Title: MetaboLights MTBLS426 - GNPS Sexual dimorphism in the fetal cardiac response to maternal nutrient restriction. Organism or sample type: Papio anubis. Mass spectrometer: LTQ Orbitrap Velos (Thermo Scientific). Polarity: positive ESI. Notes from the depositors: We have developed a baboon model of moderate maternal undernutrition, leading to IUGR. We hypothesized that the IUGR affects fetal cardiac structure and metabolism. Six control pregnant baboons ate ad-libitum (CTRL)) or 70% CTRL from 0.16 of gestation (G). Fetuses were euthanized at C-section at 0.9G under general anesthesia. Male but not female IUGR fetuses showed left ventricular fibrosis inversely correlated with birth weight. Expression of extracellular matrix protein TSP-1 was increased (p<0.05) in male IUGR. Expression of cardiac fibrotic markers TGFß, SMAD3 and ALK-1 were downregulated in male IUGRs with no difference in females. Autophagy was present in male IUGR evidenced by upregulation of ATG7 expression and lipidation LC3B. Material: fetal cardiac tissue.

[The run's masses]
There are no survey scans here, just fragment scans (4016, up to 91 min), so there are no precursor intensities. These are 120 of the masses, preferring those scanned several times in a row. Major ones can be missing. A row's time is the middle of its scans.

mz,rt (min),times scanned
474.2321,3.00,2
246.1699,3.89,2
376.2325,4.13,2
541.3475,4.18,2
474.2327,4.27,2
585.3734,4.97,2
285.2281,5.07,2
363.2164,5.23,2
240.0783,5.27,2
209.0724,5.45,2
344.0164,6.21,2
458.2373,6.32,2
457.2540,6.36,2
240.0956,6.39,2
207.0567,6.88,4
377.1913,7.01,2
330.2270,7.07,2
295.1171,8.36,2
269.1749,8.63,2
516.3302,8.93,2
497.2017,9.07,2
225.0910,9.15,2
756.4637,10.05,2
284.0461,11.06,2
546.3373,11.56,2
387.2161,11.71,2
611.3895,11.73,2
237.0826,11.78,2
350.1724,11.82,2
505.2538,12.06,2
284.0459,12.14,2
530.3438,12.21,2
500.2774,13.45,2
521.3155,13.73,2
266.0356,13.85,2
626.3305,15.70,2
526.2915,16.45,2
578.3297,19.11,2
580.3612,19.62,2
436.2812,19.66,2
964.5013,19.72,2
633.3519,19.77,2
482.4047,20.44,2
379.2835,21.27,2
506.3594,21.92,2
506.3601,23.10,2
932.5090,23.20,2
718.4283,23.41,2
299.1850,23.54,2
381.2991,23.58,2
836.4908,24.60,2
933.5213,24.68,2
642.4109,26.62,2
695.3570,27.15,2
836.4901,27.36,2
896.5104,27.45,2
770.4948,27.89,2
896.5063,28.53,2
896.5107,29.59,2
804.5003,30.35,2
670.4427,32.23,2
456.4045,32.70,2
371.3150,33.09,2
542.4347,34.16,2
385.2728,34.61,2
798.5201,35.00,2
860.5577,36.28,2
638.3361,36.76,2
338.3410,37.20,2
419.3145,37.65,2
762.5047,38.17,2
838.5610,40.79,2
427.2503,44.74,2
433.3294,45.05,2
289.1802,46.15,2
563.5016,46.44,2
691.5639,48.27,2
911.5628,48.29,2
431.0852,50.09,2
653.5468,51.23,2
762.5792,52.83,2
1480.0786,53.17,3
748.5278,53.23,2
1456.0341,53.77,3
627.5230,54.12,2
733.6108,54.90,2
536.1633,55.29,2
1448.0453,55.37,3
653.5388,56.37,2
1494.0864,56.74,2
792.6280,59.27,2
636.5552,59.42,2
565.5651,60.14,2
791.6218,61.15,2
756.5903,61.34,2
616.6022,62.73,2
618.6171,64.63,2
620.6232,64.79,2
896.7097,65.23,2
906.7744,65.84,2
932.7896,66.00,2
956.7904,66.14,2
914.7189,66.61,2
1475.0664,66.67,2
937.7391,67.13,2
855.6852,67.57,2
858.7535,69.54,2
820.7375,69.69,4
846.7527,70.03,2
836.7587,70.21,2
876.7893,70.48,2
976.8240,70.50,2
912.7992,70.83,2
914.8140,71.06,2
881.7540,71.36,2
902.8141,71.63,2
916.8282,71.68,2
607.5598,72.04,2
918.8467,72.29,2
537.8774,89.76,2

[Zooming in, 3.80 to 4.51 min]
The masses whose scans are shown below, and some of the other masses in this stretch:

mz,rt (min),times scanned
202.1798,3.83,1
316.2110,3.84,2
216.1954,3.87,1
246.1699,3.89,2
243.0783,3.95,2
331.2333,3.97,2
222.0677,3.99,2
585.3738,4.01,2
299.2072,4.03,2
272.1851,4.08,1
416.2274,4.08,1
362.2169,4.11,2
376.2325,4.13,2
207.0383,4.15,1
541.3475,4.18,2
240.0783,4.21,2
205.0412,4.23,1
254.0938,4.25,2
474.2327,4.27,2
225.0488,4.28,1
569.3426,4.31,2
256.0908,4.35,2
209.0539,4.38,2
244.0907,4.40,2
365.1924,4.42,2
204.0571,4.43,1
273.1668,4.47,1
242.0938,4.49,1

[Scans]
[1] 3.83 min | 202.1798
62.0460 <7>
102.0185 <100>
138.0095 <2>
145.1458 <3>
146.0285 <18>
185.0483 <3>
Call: The ion is C11H24NO2+. Some main peaks are unassigned, so the spectrum may be mixed.

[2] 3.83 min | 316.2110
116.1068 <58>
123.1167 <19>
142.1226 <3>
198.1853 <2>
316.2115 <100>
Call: Ion C16H30NO5+, likely [M+H]+ of C16H29NO5; structure open.
Peak assignments: 316.2115 = precursor; 142.1226 = C8H16NO+; 123.1167 = C9H15+; 116.1068 = C6H14NO+
Candidates for C16H29NO5 [M+H]+, with the chance of each: CCCON1C(C)(C)CC(OC(=O)CCC(=O)O)CC1(C)C: 0.07; COCCN1C(C)(C)CC(OC(=O)CCC(=O)O)CC1(C)C (in silico): 0.06; something else: 0.87

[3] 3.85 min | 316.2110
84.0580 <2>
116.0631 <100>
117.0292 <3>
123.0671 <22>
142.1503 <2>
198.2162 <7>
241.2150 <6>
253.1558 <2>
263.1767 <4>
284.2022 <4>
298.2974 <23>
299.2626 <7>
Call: The ion is C16H30NO5+. A better scan would help confirm this.

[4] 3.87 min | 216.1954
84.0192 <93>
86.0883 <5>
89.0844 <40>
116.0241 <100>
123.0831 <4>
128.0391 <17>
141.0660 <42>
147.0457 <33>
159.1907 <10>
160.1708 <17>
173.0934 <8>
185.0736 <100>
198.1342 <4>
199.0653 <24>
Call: The ion is C12H26NO2+. A better scan would help confirm this. Some main peaks are unassigned, so the spectrum may be mixed.

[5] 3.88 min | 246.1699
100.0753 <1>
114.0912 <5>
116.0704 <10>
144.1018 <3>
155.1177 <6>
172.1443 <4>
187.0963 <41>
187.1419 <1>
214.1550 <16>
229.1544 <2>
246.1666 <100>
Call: Losses from the precursor: C3H9N to 187.0963. Tentative formulas, best first: C12H24NO4+ 0.61. Assuming C12H24NO4+: assigned ions: 187.0963 C9H15O4+, 144.1018 C7H14NO2+, 116.0704 C5H10NO2+, 114.0912 C6H12NO+. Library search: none.

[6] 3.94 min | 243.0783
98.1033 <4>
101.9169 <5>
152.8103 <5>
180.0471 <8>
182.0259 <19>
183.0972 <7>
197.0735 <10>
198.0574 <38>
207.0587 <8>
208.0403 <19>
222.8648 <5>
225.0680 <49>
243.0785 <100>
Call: Losses from the precursor: H2O to 225.0680, 2 H2O to 207.0587, CH3NO to 198.0574, CH2O2 to 197.0735. Tentative formulas, best first: C10H15N2O3S+ 0.40. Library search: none.

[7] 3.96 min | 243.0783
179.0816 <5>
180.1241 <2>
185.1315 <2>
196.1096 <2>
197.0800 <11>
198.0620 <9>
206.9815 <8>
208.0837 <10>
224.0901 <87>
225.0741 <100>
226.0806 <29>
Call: Ion formula probably C10H15N2O3S+. Some main peaks are unassigned, so the spectrum may be mixed.

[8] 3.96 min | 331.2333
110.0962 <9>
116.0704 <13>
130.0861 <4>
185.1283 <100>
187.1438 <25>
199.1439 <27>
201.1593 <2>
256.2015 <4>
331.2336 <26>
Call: Tentative formulas, best first: C15H31N4O4+ 0.57. The first would be C15H30N4O4 as [M+H]+. Assuming C15H31N4O4+: fragments: 256.2015 C13H26N3O2+, 199.1439 C10H19N2O2+, 187.1438 C9H19N2O2+, 185.1283 C9H17N2O2+, 116.0704 C5H10NO2+, 110.0962 C7H12N+. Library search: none.

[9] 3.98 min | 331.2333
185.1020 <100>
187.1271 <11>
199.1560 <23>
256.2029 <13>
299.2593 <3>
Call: Losses from the precursor: C2H5NO2 to 256.2029. Tentative formulas, best first: C15H31N4O4+ 0.35. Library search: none.

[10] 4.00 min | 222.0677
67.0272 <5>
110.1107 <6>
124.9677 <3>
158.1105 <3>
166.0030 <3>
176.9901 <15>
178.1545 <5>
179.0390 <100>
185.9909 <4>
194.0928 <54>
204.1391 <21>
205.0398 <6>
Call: The ion is C12H13ClNO+. A better scan would help confirm this. Some main peaks are unassigned, so the spectrum may be mixed.

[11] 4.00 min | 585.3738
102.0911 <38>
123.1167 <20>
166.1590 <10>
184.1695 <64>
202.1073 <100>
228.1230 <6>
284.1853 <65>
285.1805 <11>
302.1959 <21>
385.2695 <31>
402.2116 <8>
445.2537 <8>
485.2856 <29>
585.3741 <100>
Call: Ion formula probably C30H53N2O9+.
Peak assignments: 585.3741 = precursor; 485.2856 = C24H41N2O8+; 445.2537 = C21H37N2O8+; 402.2116 = C19H32NO8+; 385.2695 = C20H37N2O5+; 302.1959 = C15H28NO5+; 285.1805 = C14H25N2O4+; 284.1853 = C15H26NO4+; 228.1230 = C11H18NO4+; 202.1073 = C9H16NO4+; 184.1695 = C11H22NO+; 166.1590 = C11H20N+; 123.1167 = C9H15+; 102.0911 = C5H12NO+

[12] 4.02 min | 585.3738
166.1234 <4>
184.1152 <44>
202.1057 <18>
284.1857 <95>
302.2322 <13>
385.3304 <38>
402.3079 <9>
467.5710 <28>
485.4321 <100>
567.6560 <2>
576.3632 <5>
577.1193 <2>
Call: Ion formula probably C30H53N2O9+. A better scan would help confirm this. Some main peaks are unassigned, so the spectrum may be mixed.

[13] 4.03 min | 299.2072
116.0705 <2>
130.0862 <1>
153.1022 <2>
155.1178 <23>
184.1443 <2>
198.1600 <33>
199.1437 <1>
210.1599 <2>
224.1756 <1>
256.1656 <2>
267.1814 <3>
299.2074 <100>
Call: Tentative formulas, best first: C14H27N4O3+ 0.84. The first would be C14H26N4O3 as [M+H]+. Assuming C14H27N4O3+: assigned ions: 267.1814 C13H23N4O2+, 256.1656 C12H22N3O3+, 210.1599 C11H20N3O+, 199.1437 C10H19N2O2+, 198.1600 C10H20N3O+, 184.1443 C9H18N3O+, 155.1178 C8H15N2O+, 153.1022 C8H13N2O+, 116.0705 C5H10NO2+. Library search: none.

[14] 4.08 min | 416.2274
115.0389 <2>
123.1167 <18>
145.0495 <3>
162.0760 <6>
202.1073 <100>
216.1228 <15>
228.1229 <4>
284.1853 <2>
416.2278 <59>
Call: Ion formula probably C20H34NO8+. A better scan would help confirm this.
Peak assignments: 416.2278 = precursor; 228.1229 = C11H18NO4+; 216.1228 = C10H18NO4+; 202.1073 = C9H16NO4+; 162.0760 = C6H12NO4+; 123.1167 = C9H15+

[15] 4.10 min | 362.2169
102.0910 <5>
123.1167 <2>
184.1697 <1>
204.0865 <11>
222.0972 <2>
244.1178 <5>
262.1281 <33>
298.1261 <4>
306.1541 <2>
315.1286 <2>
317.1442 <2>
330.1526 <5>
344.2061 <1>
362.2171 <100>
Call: Tentative formulas, best first: C17H32NO7+ 0.81. The first would be C17H31NO7 as [M+H]+. Assuming C17H32NO7+: peaks explained: 306.1541 C13H24NO7+, 262.1281 C11H20NO6+, 244.1178 C11H18NO5+, 222.0972 C8H16NO6+, 204.0865 C8H14NO5+, 123.1167 C9H15+, 102.0910 C5H12NO+. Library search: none.

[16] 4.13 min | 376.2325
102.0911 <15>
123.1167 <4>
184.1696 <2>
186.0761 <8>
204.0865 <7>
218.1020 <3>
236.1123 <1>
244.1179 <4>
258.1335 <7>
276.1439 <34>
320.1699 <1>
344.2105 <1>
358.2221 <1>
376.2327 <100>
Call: Formula only (level 4): C18H33NO7, [M+H]+.
Peak assignments: 376.2327 = precursor; 320.1699 = C14H26NO7+ (C4H8 lost); 276.1439 = C12H22NO6+; 258.1335 = C12H20NO5+; 244.1179 = C11H18NO5+; 218.1020 = C9H16NO5+; 204.0865 = C8H14NO5+; 186.0761 = C8H12NO4+; 184.1696 = C11H22NO+; 123.1167 = C9H15+; 102.0911 = C5H12NO+

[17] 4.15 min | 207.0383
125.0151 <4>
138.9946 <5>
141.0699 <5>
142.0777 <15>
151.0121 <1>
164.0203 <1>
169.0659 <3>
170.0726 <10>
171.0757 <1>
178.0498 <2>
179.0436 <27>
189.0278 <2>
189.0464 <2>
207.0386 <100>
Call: Losses from the precursor: CO to 179.0436. No confident formula. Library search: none.

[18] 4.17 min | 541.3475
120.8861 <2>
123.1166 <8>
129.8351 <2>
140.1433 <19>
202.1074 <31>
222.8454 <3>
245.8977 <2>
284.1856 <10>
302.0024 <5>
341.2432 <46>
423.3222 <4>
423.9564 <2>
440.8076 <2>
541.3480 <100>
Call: Ion formula probably C28H49N2O8+.
Peak assignments: 541.3480 = precursor; 423.3222 = C24H43N2O4+; 341.2432 = C18H33N2O4+; 284.1856 = C15H26NO4+; 202.1074 = C9H16NO4+; 140.1433 = C9H18N+; 123.1166 = C9H15+

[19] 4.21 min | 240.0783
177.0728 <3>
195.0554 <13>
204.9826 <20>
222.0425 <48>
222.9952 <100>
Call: The ion is C12H15ClNO2+. A better scan would help confirm this. Some main peaks are unassigned, so the spectrum may be mixed.

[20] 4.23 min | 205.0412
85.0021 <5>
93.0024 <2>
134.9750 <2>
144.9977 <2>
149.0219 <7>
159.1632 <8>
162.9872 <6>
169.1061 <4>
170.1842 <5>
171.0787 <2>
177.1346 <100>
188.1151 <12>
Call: The ion is C12H10ClO+. A better scan would help confirm this. Some main peaks are unassigned, so the spectrum may be mixed.

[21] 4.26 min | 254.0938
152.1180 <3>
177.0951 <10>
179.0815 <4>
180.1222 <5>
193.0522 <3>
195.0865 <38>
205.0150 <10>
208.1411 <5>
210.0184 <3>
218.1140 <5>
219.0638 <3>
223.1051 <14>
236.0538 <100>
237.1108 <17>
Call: The ion is C13H17ClNO2+. A better scan would help confirm this. Some main peaks are unassigned, so the spectrum may be mixed.

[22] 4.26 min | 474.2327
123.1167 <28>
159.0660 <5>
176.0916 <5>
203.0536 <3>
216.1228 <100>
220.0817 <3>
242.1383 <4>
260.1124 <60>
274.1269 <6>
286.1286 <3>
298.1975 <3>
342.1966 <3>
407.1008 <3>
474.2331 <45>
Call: Ion formula probably C22H36NO10+.
Peak assignments: 474.2331 = precursor; 274.1269 = C12H20NO6+; 260.1124 = C11H18NO6+; 216.1228 = C10H18NO4+; 176.0916 = C7H14NO4+; 159.0660 = C7H11O4+; 123.1167 = C9H15+

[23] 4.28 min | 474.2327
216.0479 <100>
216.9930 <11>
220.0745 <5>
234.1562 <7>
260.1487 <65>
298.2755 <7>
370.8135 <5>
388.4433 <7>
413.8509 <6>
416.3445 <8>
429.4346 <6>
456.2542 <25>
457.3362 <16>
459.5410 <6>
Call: Ion formula probably C22H36NO10+.
Peak assignments: 260.1487 = C12H22NO5+; 220.0745 = C15H10NO+

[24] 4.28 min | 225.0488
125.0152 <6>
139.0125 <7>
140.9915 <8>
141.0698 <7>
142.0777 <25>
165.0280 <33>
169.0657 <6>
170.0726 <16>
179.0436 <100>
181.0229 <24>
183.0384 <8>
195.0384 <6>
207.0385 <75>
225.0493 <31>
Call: Ion formula probably C12H12ClO2+. The selected precursor is its M+2 isotope peak.

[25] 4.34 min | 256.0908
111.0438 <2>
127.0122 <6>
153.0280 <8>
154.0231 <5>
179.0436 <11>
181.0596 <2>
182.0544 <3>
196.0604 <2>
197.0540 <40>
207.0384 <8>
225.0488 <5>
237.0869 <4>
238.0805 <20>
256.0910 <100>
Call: Losses from the precursor: H2O to 238.0805, CH5N to 225.0488. No confident formula. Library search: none.

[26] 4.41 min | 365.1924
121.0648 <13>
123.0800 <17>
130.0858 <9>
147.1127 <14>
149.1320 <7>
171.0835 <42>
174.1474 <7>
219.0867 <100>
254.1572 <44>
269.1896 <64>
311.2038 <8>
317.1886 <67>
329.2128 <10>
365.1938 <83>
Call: Losses from the precursor: CH4S to 317.1886. Fragments with one fitting formula: 149.1320 C11H17+, 147.1127 C6H15N2O2+. No confident formula. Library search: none.

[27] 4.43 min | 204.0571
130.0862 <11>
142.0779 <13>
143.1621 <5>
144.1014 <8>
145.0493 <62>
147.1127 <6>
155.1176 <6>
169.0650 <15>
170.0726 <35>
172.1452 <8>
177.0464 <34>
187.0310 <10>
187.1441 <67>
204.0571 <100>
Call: Ion formula probably C12H11ClN+.

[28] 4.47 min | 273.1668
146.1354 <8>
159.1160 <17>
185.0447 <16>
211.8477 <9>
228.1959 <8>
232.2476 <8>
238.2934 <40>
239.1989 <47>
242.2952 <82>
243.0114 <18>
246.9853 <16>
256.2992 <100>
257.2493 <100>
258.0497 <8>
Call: The ion is C12H26NaO5+. Another ion of the same compound would help confirm this. Some main peaks are unassigned, so the spectrum may be mixed.

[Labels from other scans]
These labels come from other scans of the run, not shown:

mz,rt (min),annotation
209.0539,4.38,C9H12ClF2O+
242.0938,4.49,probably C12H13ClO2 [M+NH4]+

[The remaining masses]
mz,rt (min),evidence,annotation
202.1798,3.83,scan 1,probably C11H24NO2+ (the spectrum may be mixed)
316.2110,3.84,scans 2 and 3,probably C16H29NO5 [M+H]+
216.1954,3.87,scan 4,probably C12H26NO2+ (the spectrum may be mixed)
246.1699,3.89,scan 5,unknown
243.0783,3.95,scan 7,tentatively C10H15N2O3S+ (the spectrum may be mixed)
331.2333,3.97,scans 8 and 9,unknown
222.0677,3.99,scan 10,probably C12H13ClNO+ (the spectrum may be mixed)
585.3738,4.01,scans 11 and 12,tentatively C30H53N2O9+
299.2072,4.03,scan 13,unknown
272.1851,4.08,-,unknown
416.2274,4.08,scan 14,tentatively C20H34NO8+
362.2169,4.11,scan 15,unknown
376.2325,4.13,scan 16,probably C18H33NO7 [M+H]+
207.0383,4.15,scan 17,unknown
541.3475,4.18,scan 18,tentatively C28H49N2O8+
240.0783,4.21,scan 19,probably C12H15ClNO2+ (the spectrum may be mixed)
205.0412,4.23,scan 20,probably C12H10ClO+ (the spectrum may be mixed)
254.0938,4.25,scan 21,probably C13H17ClNO2+ (the spectrum may be mixed)
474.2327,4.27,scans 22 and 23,tentatively C22H36NO10+
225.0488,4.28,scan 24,perhaps an isotope peak of C12H12ClO2+
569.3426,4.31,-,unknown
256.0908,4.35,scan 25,unknown
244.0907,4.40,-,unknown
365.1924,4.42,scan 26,unknown
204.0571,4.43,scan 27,tentatively C12H11ClN+
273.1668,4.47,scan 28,probably C12H26NaO5+ (the spectrum may be mixed)